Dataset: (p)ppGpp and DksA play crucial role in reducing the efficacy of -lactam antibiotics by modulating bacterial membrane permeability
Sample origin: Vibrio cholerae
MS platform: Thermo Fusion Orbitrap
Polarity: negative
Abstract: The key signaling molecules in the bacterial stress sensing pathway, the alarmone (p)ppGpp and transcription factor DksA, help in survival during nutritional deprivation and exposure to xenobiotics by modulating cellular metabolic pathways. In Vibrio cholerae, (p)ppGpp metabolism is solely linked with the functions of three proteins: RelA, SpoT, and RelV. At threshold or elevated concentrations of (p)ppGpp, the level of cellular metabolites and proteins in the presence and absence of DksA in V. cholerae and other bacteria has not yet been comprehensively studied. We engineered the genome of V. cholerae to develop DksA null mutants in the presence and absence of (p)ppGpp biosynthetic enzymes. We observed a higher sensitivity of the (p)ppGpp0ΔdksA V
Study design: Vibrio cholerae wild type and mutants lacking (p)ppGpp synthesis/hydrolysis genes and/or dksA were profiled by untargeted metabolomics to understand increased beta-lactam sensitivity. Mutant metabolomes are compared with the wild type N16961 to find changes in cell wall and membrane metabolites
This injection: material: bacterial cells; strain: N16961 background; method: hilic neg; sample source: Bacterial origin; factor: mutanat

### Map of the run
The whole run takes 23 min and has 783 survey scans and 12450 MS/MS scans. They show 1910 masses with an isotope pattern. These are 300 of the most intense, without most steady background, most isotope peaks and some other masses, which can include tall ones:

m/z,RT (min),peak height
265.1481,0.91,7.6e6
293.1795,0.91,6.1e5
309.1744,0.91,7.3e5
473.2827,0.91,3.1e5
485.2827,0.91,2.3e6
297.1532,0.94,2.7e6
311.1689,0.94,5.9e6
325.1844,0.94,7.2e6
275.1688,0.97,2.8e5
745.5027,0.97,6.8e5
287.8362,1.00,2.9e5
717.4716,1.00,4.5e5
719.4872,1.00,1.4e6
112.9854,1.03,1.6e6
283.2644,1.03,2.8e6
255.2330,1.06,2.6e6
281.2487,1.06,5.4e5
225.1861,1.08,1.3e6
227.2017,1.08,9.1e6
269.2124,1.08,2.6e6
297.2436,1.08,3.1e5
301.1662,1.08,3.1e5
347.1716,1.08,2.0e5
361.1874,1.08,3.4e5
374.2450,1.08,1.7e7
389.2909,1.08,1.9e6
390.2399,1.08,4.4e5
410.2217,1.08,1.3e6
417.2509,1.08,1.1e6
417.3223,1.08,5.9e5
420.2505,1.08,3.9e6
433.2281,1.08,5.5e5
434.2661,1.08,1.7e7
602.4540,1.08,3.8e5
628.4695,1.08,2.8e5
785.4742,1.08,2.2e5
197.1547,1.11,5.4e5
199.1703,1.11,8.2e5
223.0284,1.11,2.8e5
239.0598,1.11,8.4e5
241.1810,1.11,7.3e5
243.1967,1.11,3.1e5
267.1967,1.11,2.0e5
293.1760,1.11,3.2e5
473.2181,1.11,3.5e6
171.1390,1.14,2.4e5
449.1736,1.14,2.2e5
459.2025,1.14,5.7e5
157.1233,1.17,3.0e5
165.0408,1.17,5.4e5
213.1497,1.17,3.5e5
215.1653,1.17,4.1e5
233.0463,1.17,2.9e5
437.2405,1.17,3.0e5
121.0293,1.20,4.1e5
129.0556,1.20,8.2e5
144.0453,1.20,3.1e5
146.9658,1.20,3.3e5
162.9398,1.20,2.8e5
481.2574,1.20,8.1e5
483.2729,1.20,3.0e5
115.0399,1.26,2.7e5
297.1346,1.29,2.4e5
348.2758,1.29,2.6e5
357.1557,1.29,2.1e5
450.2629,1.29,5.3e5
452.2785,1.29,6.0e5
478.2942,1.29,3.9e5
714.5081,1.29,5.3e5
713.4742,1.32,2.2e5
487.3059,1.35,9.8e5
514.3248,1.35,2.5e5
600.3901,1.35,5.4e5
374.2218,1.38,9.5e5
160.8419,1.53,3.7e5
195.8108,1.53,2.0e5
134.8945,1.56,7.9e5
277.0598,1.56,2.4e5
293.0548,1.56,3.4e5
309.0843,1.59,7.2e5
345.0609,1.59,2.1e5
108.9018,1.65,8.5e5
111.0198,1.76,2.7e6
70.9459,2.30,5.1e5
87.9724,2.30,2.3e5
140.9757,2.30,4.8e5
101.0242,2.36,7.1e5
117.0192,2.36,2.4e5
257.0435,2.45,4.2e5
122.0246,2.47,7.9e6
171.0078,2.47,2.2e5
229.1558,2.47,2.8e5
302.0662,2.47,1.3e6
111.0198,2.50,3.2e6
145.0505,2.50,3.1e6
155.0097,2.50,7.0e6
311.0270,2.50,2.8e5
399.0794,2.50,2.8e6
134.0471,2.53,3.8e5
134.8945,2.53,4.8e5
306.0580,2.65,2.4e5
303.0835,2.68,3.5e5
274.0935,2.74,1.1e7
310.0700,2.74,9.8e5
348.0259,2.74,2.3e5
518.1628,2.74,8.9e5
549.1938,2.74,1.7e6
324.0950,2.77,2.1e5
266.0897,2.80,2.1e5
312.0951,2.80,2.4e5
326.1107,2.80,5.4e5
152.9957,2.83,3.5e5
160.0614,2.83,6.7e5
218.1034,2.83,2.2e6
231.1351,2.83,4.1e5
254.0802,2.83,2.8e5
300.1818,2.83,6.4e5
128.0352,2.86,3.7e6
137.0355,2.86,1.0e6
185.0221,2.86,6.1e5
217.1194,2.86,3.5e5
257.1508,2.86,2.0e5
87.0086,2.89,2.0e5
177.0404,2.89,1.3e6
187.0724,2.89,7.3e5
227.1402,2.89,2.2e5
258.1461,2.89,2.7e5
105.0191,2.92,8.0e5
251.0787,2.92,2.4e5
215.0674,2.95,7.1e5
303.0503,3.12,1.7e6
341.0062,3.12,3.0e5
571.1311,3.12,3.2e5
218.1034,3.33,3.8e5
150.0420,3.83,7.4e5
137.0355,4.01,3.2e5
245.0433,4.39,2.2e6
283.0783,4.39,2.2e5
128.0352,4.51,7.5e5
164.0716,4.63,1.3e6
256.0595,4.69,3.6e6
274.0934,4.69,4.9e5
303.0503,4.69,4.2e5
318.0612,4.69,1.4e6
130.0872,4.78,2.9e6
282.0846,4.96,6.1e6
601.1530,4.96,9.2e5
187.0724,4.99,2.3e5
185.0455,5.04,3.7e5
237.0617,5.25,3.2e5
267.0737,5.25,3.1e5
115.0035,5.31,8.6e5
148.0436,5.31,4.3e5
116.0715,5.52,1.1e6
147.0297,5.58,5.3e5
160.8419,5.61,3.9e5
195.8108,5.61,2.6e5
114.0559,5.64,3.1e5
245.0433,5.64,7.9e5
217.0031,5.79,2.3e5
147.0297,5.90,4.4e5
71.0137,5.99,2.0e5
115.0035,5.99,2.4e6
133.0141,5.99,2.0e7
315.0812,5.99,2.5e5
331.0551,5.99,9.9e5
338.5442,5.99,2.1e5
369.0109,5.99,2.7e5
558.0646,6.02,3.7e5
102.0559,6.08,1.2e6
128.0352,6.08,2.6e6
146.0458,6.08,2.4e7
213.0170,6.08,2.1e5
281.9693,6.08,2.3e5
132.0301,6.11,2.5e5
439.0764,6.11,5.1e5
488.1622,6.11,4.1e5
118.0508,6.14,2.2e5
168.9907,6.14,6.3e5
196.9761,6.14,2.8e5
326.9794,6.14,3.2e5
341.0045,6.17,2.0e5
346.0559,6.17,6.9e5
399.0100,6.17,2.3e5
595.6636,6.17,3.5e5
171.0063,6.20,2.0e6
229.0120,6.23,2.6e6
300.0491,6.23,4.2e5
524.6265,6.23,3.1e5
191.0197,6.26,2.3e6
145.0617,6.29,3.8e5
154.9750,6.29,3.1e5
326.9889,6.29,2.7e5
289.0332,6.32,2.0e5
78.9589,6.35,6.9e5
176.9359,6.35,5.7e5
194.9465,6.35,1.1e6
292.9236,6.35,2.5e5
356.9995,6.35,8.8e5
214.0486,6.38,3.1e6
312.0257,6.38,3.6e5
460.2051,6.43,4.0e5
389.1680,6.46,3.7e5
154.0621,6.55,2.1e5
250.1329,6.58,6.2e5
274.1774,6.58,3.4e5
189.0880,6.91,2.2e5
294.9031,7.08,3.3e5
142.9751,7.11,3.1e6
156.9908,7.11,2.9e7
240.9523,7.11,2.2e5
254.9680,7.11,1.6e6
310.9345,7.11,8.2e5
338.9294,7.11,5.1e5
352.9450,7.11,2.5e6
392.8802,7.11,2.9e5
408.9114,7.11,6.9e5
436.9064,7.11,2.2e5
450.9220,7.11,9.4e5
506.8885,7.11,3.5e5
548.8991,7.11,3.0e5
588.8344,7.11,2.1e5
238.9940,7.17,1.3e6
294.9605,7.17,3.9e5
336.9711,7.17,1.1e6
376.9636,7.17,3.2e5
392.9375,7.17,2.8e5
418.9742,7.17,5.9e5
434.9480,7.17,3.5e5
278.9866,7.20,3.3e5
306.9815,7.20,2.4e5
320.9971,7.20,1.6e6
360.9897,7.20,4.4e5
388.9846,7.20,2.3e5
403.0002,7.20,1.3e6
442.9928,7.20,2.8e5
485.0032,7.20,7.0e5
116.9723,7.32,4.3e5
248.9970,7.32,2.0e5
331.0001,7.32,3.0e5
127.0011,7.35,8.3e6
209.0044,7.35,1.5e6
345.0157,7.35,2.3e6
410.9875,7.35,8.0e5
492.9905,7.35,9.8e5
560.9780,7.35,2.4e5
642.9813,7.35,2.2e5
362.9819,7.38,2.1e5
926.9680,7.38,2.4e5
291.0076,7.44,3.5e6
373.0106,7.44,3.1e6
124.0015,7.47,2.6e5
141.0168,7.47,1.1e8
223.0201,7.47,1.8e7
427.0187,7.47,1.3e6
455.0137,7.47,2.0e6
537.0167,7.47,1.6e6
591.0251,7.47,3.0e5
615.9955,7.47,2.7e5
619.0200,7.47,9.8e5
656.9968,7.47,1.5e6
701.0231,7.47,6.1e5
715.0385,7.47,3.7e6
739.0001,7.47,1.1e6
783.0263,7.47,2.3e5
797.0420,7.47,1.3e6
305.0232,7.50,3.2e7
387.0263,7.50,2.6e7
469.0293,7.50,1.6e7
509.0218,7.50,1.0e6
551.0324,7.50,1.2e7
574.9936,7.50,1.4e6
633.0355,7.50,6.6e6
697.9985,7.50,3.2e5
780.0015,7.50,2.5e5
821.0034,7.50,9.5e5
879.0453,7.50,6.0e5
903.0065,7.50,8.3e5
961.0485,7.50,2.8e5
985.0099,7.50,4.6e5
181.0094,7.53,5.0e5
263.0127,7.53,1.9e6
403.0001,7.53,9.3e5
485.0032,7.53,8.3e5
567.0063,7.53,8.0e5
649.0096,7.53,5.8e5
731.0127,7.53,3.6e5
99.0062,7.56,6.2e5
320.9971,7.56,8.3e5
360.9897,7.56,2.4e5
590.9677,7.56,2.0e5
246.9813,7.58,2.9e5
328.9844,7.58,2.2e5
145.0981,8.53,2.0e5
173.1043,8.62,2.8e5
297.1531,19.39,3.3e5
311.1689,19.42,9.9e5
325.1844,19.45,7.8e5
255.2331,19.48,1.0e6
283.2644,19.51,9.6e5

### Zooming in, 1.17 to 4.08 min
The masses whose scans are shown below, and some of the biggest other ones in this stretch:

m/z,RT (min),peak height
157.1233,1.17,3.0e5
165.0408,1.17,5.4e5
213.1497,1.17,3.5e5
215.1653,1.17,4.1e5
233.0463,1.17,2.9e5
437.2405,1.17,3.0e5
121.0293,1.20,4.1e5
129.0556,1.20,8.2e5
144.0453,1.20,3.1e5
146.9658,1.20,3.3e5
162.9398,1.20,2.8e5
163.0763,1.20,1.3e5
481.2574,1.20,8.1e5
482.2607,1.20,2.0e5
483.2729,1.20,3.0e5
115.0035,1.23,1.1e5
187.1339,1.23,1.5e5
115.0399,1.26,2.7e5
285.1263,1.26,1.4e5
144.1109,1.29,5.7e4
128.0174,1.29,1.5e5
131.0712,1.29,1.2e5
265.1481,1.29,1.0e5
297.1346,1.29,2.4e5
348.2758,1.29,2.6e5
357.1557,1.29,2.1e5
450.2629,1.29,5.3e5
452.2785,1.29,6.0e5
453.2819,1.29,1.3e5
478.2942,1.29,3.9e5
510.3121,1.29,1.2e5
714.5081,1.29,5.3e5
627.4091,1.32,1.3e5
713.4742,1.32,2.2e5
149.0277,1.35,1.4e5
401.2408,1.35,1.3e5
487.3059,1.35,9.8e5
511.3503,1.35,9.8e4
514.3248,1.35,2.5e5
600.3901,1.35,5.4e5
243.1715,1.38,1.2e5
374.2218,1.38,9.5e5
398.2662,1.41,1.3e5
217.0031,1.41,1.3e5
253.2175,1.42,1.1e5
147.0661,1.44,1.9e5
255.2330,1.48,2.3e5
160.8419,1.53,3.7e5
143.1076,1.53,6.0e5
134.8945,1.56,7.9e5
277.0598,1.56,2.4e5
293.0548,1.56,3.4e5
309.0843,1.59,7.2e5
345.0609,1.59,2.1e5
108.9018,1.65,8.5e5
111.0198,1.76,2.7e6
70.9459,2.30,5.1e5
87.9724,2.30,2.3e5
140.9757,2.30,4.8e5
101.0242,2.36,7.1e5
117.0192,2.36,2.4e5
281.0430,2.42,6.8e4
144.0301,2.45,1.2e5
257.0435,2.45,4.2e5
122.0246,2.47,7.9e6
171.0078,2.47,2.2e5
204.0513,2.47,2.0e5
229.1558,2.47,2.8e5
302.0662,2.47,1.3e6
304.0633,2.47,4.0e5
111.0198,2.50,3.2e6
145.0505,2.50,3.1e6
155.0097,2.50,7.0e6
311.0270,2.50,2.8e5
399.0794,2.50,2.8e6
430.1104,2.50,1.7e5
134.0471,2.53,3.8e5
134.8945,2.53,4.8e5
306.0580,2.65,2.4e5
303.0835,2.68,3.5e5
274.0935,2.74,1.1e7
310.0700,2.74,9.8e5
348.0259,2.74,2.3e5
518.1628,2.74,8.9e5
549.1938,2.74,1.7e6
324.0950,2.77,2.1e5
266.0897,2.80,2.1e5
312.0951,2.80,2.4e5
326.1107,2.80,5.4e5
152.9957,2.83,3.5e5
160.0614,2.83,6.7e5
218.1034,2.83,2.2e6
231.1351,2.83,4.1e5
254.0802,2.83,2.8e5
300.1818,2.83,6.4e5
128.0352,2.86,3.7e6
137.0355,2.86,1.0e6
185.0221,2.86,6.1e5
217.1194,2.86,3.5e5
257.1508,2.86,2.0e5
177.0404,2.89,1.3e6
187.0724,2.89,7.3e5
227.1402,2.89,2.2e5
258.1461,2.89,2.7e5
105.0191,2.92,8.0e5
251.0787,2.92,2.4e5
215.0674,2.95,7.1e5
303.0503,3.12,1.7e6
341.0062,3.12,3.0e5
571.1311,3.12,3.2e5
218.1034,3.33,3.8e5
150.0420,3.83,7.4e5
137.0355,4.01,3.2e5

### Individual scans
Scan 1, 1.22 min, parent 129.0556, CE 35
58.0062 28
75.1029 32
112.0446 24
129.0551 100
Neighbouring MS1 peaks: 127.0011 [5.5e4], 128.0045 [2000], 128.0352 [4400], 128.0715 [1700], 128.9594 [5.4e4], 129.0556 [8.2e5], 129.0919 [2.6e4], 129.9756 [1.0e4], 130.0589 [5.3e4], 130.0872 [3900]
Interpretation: Tentative composition C6H9O3-.

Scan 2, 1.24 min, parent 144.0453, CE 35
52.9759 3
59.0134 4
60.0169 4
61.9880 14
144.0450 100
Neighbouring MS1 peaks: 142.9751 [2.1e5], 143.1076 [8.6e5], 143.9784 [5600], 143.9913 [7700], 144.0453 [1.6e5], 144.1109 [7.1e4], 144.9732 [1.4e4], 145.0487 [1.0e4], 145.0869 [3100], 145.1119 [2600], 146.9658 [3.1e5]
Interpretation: Tentative composition C9H6NO-. This scan alone may not settle the call.

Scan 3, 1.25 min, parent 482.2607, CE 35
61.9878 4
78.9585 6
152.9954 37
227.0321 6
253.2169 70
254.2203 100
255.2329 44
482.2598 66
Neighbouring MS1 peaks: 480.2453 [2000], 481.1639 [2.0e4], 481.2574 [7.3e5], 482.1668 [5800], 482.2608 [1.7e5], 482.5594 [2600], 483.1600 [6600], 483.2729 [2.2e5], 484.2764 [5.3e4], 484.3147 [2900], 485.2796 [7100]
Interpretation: The ion is C22H42O9P-. Class: Glycerophospholipids. The selected precursor is its M+1 isotope peak.

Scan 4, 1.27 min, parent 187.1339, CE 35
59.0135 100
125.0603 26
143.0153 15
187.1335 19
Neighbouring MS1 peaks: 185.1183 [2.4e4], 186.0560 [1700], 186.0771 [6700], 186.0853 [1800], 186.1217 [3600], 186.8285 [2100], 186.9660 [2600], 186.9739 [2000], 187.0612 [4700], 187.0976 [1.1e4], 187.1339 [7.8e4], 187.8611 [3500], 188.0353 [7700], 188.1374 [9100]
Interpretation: Ion C10H19O3-, likely [M-H]- of C10H20O3; structure open.
Peaks: 59.0135 C2H3O2- | 125.0603 C7H9O2- | 187.1335 precursor
Chance of each structure for C10H20O3 [M-H]-: 3-Hydroxydecanoic acid, CCCCCCCC(O)CC(=O)O, p=26% | something else, p=74%

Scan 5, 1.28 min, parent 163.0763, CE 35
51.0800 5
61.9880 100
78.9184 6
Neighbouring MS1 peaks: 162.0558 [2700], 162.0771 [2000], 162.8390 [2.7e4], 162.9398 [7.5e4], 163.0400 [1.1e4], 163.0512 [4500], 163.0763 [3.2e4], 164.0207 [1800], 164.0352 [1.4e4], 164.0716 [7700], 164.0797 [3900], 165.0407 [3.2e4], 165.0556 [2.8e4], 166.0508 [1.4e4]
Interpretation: Tentative composition C10H11O2-. Some main peaks are unassigned, so the spectrum may be mixed. The spectrum may be mixed.

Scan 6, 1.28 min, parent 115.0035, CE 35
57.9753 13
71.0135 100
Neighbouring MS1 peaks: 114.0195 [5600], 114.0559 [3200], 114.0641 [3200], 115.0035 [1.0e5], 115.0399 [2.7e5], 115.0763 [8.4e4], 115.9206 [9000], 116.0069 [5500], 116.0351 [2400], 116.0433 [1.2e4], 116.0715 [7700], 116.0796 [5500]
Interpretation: Tentative composition C4H3O4-. The spectrum may be mixed.
Peaks: 71.0135 C3H3O2- loss of CO2
Chance of each structure for C4H4O4 [M-H]-: Fumaric acid, O=C(O)C=CC(=O)O, p=16% | something else, p=84%

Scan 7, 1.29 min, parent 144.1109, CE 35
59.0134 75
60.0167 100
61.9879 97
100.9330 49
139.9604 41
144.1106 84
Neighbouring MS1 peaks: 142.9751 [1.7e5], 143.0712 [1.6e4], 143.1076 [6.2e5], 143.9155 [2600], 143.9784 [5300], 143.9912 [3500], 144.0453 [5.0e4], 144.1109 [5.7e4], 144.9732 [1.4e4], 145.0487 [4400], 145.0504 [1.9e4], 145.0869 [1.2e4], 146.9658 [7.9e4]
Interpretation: The ion is C8H15O2-. The selected precursor is its M+1 isotope peak. The spectrum may be mixed.

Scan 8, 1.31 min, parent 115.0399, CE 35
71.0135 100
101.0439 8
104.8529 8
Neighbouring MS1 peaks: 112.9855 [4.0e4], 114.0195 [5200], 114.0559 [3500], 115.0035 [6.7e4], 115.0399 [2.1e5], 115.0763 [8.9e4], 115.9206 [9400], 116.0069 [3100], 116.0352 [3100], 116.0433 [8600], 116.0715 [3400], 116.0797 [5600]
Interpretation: Ion C5H7O3-, likely [M-H]- of C5H8O3; structure open.
Peaks: 71.0135 C3H3O2- loss of C2H4O
Chance of each structure for C5H8O3 [M-H]-: 2-Oxopentanoic acid, CCCC(=O)C(=O)O, p=26% | 4-hydroxy-3-methylbut-2-enoic acid, CC(=CC(=O)O)CO, p=7% | Hydroxyethyl acrylate, C=CC(=O)OCCO, p=5% | something else, p=62%

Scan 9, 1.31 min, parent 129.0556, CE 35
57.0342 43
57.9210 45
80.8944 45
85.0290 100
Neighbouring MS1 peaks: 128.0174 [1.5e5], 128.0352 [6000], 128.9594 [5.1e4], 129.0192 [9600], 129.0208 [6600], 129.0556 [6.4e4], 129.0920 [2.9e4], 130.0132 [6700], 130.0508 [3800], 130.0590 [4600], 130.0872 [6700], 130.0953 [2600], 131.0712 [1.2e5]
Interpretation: The ion is C6H9O3-.
Peaks: 57.0342 C3H5O- loss of C3H4O2 | 85.0290 C4H5O2- loss of C2H4O

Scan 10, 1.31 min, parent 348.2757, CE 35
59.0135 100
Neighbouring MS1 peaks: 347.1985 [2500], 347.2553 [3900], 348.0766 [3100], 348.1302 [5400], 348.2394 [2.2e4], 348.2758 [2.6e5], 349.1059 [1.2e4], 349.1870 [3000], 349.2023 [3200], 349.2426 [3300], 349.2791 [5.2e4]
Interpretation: Tentative composition C18H38NO5-.
Peaks: 59.0135 C2H3O2-

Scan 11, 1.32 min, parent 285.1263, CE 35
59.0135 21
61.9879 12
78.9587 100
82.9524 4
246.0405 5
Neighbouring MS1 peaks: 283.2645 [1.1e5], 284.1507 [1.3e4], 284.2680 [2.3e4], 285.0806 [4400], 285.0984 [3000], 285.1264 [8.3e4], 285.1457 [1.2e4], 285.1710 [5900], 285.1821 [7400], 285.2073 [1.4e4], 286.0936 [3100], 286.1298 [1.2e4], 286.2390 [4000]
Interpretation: Tentative composition C14H22O4P-.
Peaks: 78.9587 O3P-

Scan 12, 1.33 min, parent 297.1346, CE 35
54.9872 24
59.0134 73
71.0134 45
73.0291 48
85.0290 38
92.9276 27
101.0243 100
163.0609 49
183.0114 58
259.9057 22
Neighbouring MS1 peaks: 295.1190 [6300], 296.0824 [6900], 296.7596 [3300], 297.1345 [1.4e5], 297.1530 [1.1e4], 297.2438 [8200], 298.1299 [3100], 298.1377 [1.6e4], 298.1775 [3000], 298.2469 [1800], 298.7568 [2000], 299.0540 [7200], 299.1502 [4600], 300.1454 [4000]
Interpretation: Ion C15H21O6-, likely [M-H]- of C15H22O6; structure open.
Peaks: 59.0134 C2H3O2- | 71.0134 C3H3O2- | 73.0291 C3H5O2- | 85.0290 C4H5O2- | 101.0243 C4H5O3- | 163.0609 C6H11O5-
Chance of each structure for C15H22O6 [M-H]-: 2-[2-(4-methoxyphenyl)ethoxy]-6-methyloxane-3,4,5-triol, COc1ccc(CCOC2OC(C)C(O)C(O)C2O)cc1, p=24% | something else, p=76%

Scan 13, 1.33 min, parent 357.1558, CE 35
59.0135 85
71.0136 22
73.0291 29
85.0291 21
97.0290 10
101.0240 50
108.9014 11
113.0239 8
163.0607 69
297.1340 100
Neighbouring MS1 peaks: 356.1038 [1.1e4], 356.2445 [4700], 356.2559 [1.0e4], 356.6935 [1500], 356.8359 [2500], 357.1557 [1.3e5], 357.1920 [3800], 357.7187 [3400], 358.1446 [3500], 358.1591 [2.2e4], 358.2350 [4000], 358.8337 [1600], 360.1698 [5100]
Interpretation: The ion is C17H25O8-.
Peaks: 59.0135 C2H3O2- | 71.0136 C3H3O2- | 73.0291 C3H5O2- | 85.0291 C4H5O2- | 97.0290 C5H5O2- | 101.0240 C4H5O3- | 113.0239 C5H5O3- | 163.0607 C6H11O5- | 297.1340 C15H21O6- loss of C2H4O2

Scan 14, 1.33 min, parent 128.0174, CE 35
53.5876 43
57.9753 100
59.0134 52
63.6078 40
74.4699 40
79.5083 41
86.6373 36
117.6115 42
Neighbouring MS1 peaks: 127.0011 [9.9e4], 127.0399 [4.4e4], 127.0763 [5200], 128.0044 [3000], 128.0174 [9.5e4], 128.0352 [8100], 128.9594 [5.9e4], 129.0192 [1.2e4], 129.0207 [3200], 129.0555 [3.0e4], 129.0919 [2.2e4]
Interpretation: The ion is C5H6NOS-. This scan alone may not settle the call. Some main peaks are unassigned, so the spectrum may be mixed.

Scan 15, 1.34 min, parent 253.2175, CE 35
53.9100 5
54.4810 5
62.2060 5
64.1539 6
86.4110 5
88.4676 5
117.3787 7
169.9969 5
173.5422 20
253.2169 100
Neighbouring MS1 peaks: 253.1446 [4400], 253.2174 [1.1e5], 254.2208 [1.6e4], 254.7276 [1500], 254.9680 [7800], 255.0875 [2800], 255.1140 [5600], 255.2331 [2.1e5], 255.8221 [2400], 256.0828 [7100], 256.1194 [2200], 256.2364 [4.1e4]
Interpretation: Tentative composition C16H29O2-. This scan alone may not settle the call.

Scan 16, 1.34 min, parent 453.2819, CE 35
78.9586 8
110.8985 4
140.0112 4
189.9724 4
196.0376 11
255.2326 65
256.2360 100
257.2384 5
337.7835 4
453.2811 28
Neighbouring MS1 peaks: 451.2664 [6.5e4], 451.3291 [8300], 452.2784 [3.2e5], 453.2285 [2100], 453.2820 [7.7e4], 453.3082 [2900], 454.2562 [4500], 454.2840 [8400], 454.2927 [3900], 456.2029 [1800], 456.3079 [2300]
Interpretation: The ion is C21H43NO7P-. The selected precursor is its M+1 isotope peak.

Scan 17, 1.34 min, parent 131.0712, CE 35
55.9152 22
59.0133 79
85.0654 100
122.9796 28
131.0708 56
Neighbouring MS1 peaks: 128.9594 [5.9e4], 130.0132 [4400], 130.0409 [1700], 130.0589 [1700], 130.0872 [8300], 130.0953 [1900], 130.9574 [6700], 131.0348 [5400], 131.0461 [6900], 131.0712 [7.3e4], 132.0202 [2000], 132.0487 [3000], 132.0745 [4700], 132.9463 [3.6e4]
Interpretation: The ion is C6H11O3-.
Peaks: 59.0133 C2H3O2- loss of C4H8O | 85.0654 C5H9O- loss of CH2O2 | 131.0708 precursor

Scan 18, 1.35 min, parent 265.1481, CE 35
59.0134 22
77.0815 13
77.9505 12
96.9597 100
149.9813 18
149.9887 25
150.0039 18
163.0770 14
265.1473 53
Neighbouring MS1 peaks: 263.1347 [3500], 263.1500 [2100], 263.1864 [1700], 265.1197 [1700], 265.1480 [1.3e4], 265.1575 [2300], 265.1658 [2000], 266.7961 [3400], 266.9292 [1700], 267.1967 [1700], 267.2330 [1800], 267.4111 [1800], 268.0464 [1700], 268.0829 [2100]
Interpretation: Tentative composition C12H25O4S-.
Peaks: 59.0134 C2H3O2- | 96.9597 HO4S- | 265.1473 precursor
Chance of each structure for C12H26O4S [M-H]-: Dodecyl sulfate, CCCCCCCCCCCCOS(=O)(=O)O, p=29% | dodecan-4-yl hydrogen sulfate, CCCCCCCCC(CCC)OS(=O)(=O)O, p=4% | dodecan-5-yl hydrogen sulfate, CCCCCCCC(CCCC)OS(=O)(=O)O, p=4% | 7-methylundecyl hydrogen sulfate, CCCCC(C)CCCCCCOS(=O)(=O)O, p=3% | something else, p=60%

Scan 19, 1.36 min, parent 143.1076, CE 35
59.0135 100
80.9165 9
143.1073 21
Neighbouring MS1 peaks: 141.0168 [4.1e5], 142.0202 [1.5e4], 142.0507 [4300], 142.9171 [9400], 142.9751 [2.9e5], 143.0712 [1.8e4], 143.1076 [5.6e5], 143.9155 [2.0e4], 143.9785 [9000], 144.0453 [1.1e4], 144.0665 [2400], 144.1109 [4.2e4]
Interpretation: Ion C8H15O2-, likely [M-H]- of C8H16O2; structure open.
Peaks: 59.0135 C2H3O2- loss of C6H12 | 143.1073 precursor
Chance of each structure for C8H16O2 [M-H]-: Hexyl acetate, CCCCCCOC(C)=O, p=9% | octanoate, CCCCCCCC(=O)O, p=9% | something else, p=82%

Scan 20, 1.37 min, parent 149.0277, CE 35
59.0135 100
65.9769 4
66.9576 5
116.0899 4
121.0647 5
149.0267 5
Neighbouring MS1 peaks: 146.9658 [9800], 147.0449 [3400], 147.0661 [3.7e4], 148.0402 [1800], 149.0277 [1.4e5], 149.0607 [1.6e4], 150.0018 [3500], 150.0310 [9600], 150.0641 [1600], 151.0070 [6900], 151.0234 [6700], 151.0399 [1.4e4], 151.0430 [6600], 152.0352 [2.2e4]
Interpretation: Ion C5H9O3S-, likely [M-H]- of C5H10O3S; structure open.
Peaks: 59.0135 C2H3O2- loss of C3H6OS | 149.0267 precursor

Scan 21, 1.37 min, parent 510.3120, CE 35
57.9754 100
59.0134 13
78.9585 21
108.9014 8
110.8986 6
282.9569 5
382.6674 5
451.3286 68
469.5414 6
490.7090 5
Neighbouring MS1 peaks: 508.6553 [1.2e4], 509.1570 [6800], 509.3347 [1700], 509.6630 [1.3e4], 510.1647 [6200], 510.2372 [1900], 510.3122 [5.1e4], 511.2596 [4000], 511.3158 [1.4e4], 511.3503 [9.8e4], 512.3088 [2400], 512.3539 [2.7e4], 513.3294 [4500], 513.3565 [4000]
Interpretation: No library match. No formula scored well.

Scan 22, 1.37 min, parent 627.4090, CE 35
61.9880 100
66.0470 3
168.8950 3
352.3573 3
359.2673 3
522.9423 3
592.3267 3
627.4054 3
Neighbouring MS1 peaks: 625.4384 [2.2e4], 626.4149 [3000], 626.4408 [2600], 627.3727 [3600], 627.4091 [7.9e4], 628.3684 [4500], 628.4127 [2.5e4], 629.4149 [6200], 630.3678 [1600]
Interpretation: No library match. No formula scored well.

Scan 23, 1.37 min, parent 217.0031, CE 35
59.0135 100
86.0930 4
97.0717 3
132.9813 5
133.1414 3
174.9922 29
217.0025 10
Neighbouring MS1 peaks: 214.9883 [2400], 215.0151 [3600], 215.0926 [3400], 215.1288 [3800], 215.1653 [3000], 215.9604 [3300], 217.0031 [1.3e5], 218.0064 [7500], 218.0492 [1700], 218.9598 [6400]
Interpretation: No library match. Candidate ion formulas, none certain: C4H11O6P2- 0.15. Losses from the precursor: C2H2O to 174.9922.

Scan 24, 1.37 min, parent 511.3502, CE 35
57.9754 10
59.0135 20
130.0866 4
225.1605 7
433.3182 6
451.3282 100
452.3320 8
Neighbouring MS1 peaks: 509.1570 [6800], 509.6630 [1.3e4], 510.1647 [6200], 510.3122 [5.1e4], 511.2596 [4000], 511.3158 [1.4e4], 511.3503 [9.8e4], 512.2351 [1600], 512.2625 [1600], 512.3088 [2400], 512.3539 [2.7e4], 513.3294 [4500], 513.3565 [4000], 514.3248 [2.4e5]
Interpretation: Tentative composition C26H47N4O6-.
Peaks: 59.0135 C2H3O2- | 130.0866 C6H12NO2- | 225.1605 C12H21N2O2- | 451.3282 C24H43N4O4- loss of C2H4O2

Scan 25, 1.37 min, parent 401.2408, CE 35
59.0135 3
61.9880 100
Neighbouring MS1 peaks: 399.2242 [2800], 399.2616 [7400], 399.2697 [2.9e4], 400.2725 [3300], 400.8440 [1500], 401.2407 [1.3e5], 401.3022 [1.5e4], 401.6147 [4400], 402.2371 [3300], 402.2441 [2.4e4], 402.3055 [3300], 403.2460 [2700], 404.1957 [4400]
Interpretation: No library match. Candidate ion formulas, none certain: C18H33N4O6- 0.74.

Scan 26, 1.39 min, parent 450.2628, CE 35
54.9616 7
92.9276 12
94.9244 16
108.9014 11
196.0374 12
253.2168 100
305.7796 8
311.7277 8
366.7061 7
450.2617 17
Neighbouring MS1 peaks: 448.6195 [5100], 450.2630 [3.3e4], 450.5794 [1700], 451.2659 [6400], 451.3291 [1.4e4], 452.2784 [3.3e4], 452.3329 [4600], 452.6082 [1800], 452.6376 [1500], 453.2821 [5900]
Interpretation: Lipid: LPE 16:1 (C21H42NO7P, [M-H]-).
Peaks: 196.0374 C5H11NO5P- | 253.2168 C16H29O2- | 450.2617 precursor

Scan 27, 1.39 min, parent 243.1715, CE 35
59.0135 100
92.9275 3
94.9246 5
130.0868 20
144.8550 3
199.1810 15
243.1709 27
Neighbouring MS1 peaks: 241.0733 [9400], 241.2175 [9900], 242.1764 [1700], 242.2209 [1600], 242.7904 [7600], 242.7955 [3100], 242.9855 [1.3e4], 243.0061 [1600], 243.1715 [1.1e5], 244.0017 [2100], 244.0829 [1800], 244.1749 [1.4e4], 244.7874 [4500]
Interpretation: Ion C12H23N2O3-, likely [M-H]- of C12H24N2O3; structure open.
Peaks: 59.0135 C2H3O2- | 130.0868 C6H12NO2- | 199.1810 C11H23N2O- loss of CO2 | 243.1709 precursor

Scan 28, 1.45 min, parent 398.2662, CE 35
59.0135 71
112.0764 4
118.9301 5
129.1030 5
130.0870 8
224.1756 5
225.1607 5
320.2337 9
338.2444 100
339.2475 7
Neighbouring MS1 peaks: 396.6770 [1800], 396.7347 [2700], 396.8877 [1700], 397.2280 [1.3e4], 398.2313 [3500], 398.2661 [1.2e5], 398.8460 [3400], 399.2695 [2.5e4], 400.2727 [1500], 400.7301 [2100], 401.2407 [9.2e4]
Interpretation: Tentative composition C20H36N3O5-.
Peaks: 59.0135 C2H3O2- | 112.0764 C6H10NO- | 129.1030 C6H13N2O- | 130.0870 C6H12NO2- | 224.1756 C12H22N3O- | 225.1607 C12H21N2O2- | 320.2337 C18H30N3O2- loss of C2H6O3 | 338.2444 C18H32N3O3- loss of C2H4O2

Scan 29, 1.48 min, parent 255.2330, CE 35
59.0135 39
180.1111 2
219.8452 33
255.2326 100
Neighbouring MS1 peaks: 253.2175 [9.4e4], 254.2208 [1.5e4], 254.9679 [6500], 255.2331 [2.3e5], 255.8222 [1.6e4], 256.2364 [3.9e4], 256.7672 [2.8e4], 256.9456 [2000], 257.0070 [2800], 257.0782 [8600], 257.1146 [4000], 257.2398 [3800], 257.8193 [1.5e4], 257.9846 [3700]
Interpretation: The ion is C16H31O2-.
Peaks: 59.0135 C2H3O2- | 255.2326 precursor
Chance of each structure for C16H32O2 [M-H]-: tetradecan-2-yl acetate, CCCCCCCCCCCCC(C)OC(C)=O, p=5% | Tetradecyl acetate, CCCCCCCCCCCCCCOC(C)=O, p=5% | tetradecan-6-yl acetate, CCCCCCCCC(CCCCC)OC(C)=O, p=4% | tetradecan-7-yl acetate, CCCCCCCC(CCCCCC)OC(C)=O, p=4% | something else, p=82%

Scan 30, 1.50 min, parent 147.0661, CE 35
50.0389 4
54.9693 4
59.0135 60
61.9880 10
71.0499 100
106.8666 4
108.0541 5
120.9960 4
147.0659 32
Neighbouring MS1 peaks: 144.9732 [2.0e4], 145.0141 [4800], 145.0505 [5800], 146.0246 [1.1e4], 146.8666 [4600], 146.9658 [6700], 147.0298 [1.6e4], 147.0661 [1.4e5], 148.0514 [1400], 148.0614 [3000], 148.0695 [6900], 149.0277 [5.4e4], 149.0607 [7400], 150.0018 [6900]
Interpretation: The ion is C6H11O4-.
Peaks: 59.0135 C2H3O2- loss of C4H8O2 | 71.0499 C4H7O- loss of C2H4O3 | 147.0659 precursor

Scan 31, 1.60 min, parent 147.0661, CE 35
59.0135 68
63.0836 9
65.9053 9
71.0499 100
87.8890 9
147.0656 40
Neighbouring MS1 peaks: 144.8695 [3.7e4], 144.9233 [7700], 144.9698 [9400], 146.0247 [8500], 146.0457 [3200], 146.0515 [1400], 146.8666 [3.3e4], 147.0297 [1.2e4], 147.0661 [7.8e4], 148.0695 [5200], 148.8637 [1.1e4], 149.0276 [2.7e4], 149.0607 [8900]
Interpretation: The ion is C6H11O4-.
Peaks: 59.0135 C2H3O2- loss of C4H8O2 | 71.0499 C4H7O- loss of C2H4O3 | 147.0656 precursor

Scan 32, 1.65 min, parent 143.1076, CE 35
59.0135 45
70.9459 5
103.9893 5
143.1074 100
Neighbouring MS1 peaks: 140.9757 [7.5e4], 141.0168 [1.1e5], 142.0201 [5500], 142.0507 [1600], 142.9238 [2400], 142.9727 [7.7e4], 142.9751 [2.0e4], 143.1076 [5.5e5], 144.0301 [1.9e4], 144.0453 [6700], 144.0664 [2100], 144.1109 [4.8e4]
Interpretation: Ion C8H15O2-, likely [M-H]- of C8H16O2; structure open.
Peaks: 59.0135 C2H3O2- loss of C6H12 | 143.1074 precursor
Chance of each structure for C8H16O2 [M-H]-: Hexyl acetate, CCCCCCOC(C)=O, p=25% | something else, p=75%

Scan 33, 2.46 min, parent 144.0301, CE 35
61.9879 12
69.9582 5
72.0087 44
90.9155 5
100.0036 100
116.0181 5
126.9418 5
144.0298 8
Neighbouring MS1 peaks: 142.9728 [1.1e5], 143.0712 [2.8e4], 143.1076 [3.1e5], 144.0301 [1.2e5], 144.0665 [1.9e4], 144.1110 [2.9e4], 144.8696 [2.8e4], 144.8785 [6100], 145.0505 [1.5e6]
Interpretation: The ion is C5H6NO4-.
Peaks: 72.0087 C2H2NO2- loss of C3H4O2 | 100.0036 C3H2NO3- loss of C2H4O | 144.0298 precursor

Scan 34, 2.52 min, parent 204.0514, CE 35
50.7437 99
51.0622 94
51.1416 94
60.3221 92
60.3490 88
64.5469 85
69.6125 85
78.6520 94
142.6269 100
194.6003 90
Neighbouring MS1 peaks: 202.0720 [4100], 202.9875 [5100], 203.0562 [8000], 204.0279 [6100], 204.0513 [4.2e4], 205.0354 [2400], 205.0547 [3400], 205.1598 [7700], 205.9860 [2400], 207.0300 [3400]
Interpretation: Tentative composition C7H10NO6-. This ion alone may not settle the call. Some main peaks are unassigned, so the spectrum may be mixed.

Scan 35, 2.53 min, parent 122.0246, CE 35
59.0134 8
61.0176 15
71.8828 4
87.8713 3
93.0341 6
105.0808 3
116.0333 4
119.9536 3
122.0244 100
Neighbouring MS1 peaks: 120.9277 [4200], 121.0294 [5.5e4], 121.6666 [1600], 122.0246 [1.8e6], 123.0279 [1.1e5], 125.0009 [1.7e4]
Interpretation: Tentative composition C6H4NO2-. This scan alone may not settle the call.

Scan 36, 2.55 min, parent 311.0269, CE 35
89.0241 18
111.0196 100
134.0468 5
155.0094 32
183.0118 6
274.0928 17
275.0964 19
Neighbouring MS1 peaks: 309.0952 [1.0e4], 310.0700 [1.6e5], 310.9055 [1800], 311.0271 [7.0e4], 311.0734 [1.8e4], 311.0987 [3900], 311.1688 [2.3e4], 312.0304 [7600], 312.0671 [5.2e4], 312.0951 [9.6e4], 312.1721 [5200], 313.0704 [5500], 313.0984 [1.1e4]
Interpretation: The ion is C10H7N4O8-.
Peaks: 111.0196 C4H3N2O2- | 155.0094 C5H3N2O4-

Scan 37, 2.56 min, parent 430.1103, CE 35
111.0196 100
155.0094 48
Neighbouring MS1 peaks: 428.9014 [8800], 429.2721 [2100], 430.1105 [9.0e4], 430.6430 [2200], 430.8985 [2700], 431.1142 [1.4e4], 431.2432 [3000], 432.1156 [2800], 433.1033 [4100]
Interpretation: Ion C16H20N3O11-; neutral C16H21N3O11, RDBE 8; structure open.
Peaks: 111.0196 C4H3N2O2- | 155.0094 C5H3N2O4-

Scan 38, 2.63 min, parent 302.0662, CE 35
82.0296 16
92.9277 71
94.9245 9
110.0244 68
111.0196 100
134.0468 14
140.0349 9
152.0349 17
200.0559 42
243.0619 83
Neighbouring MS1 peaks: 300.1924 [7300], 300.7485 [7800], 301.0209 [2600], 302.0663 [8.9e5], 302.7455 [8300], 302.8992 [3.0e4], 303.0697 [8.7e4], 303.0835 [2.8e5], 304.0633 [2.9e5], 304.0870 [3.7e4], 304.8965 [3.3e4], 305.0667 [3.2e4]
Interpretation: Ion C10H13ClN5O4-, likely [M+Cl]- of C10H13N5O4; structure open. This ion alone may not settle the call.
Peaks: 82.0296 C4H4NO- | 110.0244 C5H4NO2- | 111.0196 C4H3N2O2- | 134.0468 C5H4N5-

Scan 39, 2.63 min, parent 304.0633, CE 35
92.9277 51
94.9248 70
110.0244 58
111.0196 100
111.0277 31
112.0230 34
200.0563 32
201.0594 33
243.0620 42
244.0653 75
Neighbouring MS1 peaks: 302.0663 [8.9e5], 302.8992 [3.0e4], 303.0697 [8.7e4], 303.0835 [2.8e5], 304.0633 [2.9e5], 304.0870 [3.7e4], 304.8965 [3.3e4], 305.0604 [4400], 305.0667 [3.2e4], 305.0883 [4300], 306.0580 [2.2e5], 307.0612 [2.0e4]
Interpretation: Likely inorganic or metal-containing ion. This scan alone may not settle the call.

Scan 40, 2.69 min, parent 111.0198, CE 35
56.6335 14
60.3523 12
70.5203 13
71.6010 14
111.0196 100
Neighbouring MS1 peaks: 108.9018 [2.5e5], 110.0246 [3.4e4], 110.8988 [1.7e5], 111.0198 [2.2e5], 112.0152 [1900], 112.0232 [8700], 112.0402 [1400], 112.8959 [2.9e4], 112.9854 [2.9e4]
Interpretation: The ion is C4H3N2O2-. This scan alone may not settle the call.

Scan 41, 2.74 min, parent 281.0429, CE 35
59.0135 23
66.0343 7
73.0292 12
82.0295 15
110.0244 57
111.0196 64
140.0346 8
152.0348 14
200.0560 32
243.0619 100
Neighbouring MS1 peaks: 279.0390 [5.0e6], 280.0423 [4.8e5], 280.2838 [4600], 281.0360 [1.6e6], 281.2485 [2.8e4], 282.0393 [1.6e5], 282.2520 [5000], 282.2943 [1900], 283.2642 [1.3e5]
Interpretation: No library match. No formula scored well. The spectrum may be mixed.

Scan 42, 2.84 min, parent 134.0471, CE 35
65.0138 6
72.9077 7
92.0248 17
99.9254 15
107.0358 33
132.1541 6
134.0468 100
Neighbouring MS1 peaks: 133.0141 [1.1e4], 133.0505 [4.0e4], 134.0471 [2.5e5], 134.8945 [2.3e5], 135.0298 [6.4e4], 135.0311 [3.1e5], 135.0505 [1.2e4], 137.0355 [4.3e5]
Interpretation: The ion is C5H4N5-. May be an in-source fragment.
Peaks: 65.0138 C3HN2- loss of C2H3N3 | 92.0248 C4H2N3- loss of CH2N2 | 107.0358 C4H3N4- loss of HCN | 134.0468 precursor

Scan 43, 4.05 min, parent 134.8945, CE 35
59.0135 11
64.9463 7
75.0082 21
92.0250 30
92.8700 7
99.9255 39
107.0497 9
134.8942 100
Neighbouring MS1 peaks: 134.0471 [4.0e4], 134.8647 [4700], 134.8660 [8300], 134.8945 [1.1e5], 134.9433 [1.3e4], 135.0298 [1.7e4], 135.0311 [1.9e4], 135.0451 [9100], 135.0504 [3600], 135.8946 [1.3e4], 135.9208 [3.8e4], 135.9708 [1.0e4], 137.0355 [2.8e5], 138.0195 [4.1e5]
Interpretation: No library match. No formula scored well.

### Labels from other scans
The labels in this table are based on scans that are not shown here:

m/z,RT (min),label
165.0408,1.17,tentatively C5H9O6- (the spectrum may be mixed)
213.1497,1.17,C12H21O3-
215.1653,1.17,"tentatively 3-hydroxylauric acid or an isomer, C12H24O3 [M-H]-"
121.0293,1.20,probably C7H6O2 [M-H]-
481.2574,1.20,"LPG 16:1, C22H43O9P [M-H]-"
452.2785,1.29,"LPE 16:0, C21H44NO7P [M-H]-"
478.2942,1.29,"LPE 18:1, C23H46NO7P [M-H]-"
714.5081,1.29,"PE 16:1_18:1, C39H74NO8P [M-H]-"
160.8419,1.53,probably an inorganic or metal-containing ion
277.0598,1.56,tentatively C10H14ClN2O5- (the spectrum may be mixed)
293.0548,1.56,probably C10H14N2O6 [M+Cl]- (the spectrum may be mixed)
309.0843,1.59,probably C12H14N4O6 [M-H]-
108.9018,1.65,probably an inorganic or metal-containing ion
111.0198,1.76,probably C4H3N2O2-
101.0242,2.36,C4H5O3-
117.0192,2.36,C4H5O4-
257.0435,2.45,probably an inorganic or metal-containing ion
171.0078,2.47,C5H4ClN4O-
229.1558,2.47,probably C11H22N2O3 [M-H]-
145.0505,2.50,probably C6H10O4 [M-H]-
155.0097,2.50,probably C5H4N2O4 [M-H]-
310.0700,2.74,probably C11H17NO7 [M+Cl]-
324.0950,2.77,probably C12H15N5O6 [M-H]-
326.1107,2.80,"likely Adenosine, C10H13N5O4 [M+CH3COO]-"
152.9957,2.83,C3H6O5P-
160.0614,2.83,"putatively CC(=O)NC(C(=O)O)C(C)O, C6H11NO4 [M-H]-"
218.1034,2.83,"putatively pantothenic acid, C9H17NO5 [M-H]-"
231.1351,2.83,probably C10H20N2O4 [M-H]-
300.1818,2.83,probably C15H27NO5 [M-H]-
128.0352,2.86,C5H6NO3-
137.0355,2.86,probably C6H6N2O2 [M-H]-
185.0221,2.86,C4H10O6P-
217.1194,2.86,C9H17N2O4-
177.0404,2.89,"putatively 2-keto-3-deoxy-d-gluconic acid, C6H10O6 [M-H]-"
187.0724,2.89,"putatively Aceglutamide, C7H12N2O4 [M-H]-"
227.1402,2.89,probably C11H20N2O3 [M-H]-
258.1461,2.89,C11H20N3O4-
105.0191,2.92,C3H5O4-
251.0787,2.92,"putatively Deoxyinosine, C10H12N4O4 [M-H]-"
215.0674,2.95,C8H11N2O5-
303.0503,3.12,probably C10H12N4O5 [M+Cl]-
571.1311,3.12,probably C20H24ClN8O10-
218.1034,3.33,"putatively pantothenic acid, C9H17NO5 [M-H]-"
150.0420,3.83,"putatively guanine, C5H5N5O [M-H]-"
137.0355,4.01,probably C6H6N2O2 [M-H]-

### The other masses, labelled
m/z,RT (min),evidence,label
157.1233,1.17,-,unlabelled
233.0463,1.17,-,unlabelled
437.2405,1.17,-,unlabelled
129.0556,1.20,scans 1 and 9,tentatively C6H9O3-
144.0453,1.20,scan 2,tentatively C9H6NO-
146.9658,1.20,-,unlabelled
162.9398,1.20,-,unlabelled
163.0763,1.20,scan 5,tentatively C10H11O2- (the spectrum may be mixed)
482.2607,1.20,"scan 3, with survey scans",probably an isotope peak of 481.2574
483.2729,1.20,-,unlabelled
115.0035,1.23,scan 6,tentatively C4H3O4- (the spectrum may be mixed)
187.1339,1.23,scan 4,probably C10H20O3 [M-H]-
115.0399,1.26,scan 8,probably C5H8O3 [M-H]-
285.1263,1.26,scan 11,tentatively C14H22O4P-
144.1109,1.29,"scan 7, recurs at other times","perhaps an isotope peak of C8H15O2- (perhaps background, or a peak's tail)"
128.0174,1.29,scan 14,probably C5H6NOS- (the spectrum may be mixed)
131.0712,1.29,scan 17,C6H11O3-
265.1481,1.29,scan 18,tentatively C12H25O4S-
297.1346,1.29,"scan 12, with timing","C15H21O6-, probably an in-source fragment of the molecule that gives 357.1557 (C17H25O8-)"
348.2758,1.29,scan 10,tentatively C18H38NO5-
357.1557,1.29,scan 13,C17H25O8-
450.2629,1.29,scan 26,"LPE 16:1, C21H42NO7P [M-H]-"
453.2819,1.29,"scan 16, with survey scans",probably an isotope peak of 452.2785
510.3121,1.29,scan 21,unlabelled
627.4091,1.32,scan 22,unlabelled
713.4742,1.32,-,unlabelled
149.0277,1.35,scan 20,probably C5H10O3S [M-H]-
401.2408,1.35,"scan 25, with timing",probably [M+NO3]- of the molecule that gives 398.2662 (tentatively C18H33N3O3)
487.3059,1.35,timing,probably [M+Cl]- of the molecule that gives 511.3503 (tentatively C24H44N4O4)
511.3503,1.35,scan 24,"tentatively C26H47N4O6-, which with 487.3059 and 514.3248 fits [M+CH3COO]- of C24H44N4O4"
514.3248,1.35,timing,probably [M+NO3]- of the molecule that gives 511.3503 (tentatively C24H44N4O4)
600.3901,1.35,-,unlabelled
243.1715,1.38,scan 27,probably C12H24N2O3 [M-H]-
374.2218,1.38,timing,probably [M+Cl]- of the molecule that gives 398.2662 (tentatively C18H33N3O3)
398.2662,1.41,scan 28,"tentatively C20H36N3O5-, which with 374.2218 and 401.2408 fits [M+CH3COO]- of C18H33N3O3"
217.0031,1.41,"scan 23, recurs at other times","unlabelled (perhaps background, or a peak's tail)"
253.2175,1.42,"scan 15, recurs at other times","tentatively C16H29O2- (perhaps background, or a peak's tail)"
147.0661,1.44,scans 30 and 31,C6H11O4-
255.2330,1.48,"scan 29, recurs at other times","C16H31O2- (perhaps background, or a peak's tail)"
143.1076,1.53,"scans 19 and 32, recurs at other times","probably C8H16O2 [M-H]- (perhaps background, or a peak's tail)"
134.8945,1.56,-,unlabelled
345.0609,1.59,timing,probably [M+Cl]- of the molecule that gives 309.0843 (C12H14N4O6)
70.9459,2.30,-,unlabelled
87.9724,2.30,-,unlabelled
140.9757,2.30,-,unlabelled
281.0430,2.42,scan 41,unlabelled
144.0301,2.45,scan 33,C5H6NO4-
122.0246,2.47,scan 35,tentatively C6H4NO2-
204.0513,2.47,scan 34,tentatively C7H10NO6- (the spectrum may be mixed)
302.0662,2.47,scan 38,probably C10H13N5O4 [M+Cl]-
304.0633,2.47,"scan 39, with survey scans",probably an isotope peak of 302.0662
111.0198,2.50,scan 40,probably C4H3N2O2-
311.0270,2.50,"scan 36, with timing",probably [2M-H]- of the molecule that gives 155.0097 (C5H4N2O4)
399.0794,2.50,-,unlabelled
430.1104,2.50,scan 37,C16H20N3O11-
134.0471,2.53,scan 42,C5H4N5-
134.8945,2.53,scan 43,unlabelled
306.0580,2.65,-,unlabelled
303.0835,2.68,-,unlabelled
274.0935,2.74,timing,probably [M-H]- of the molecule that gives 310.0700 (C11H17NO7)
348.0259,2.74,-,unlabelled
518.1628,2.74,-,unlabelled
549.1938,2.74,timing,probably [2M-H]- of the molecule that gives 310.0700 (C11H17NO7)
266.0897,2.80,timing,probably [M-H]- of the molecule that gives 326.1107 (likely Adenosine)
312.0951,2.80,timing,probably [M+HCOO]- of the molecule that gives 326.1107 (likely Adenosine)
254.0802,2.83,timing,probably [M+Cl]- of the molecule that gives 218.1034 (putatively pantothenic acid)
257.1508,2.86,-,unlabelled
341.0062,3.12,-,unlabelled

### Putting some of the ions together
- At 1.35 min, 3 masses probably come from one molecule, C24H44N4O4: 511.3503 [M+CH3COO]-, 487.3059 [M+Cl]- and 514.3248 [M+NO3]-.
- At 1.41 min, 3 masses probably come from one molecule, C18H33N3O3: 398.2662 [M+CH3COO]-, 374.2218 [M+Cl]- and 401.2408 [M+NO3]-.
- At 1.59 min, 2 masses probably come from one molecule, C12H14N4O6: 309.0843 [M-H]- and 345.0609 [M+Cl]-.
- At 2.50 min, 2 masses probably come from one molecule, C5H4N2O4: 155.0097 [M-H]- and 311.0270 [2M-H]-.
- At 2.74 min, 3 masses probably come from one molecule, C11H17NO7: 310.0700 [M+Cl]-, 274.0935 [M-H]- and 549.1938 [2M-H]-.
- At 2.80 min, 3 masses probably come from one molecule, likely Adenosine (C10H13N5O4): 326.1107 [M+CH3COO]-, 266.0897 [M-H]- and 312.0951 [M+HCOO]-.
- At 2.83 min, 2 masses probably come from one molecule, putatively pantothenic acid (C9H17NO5): 218.1034 [M-H]- and 254.0802 [M+Cl]-.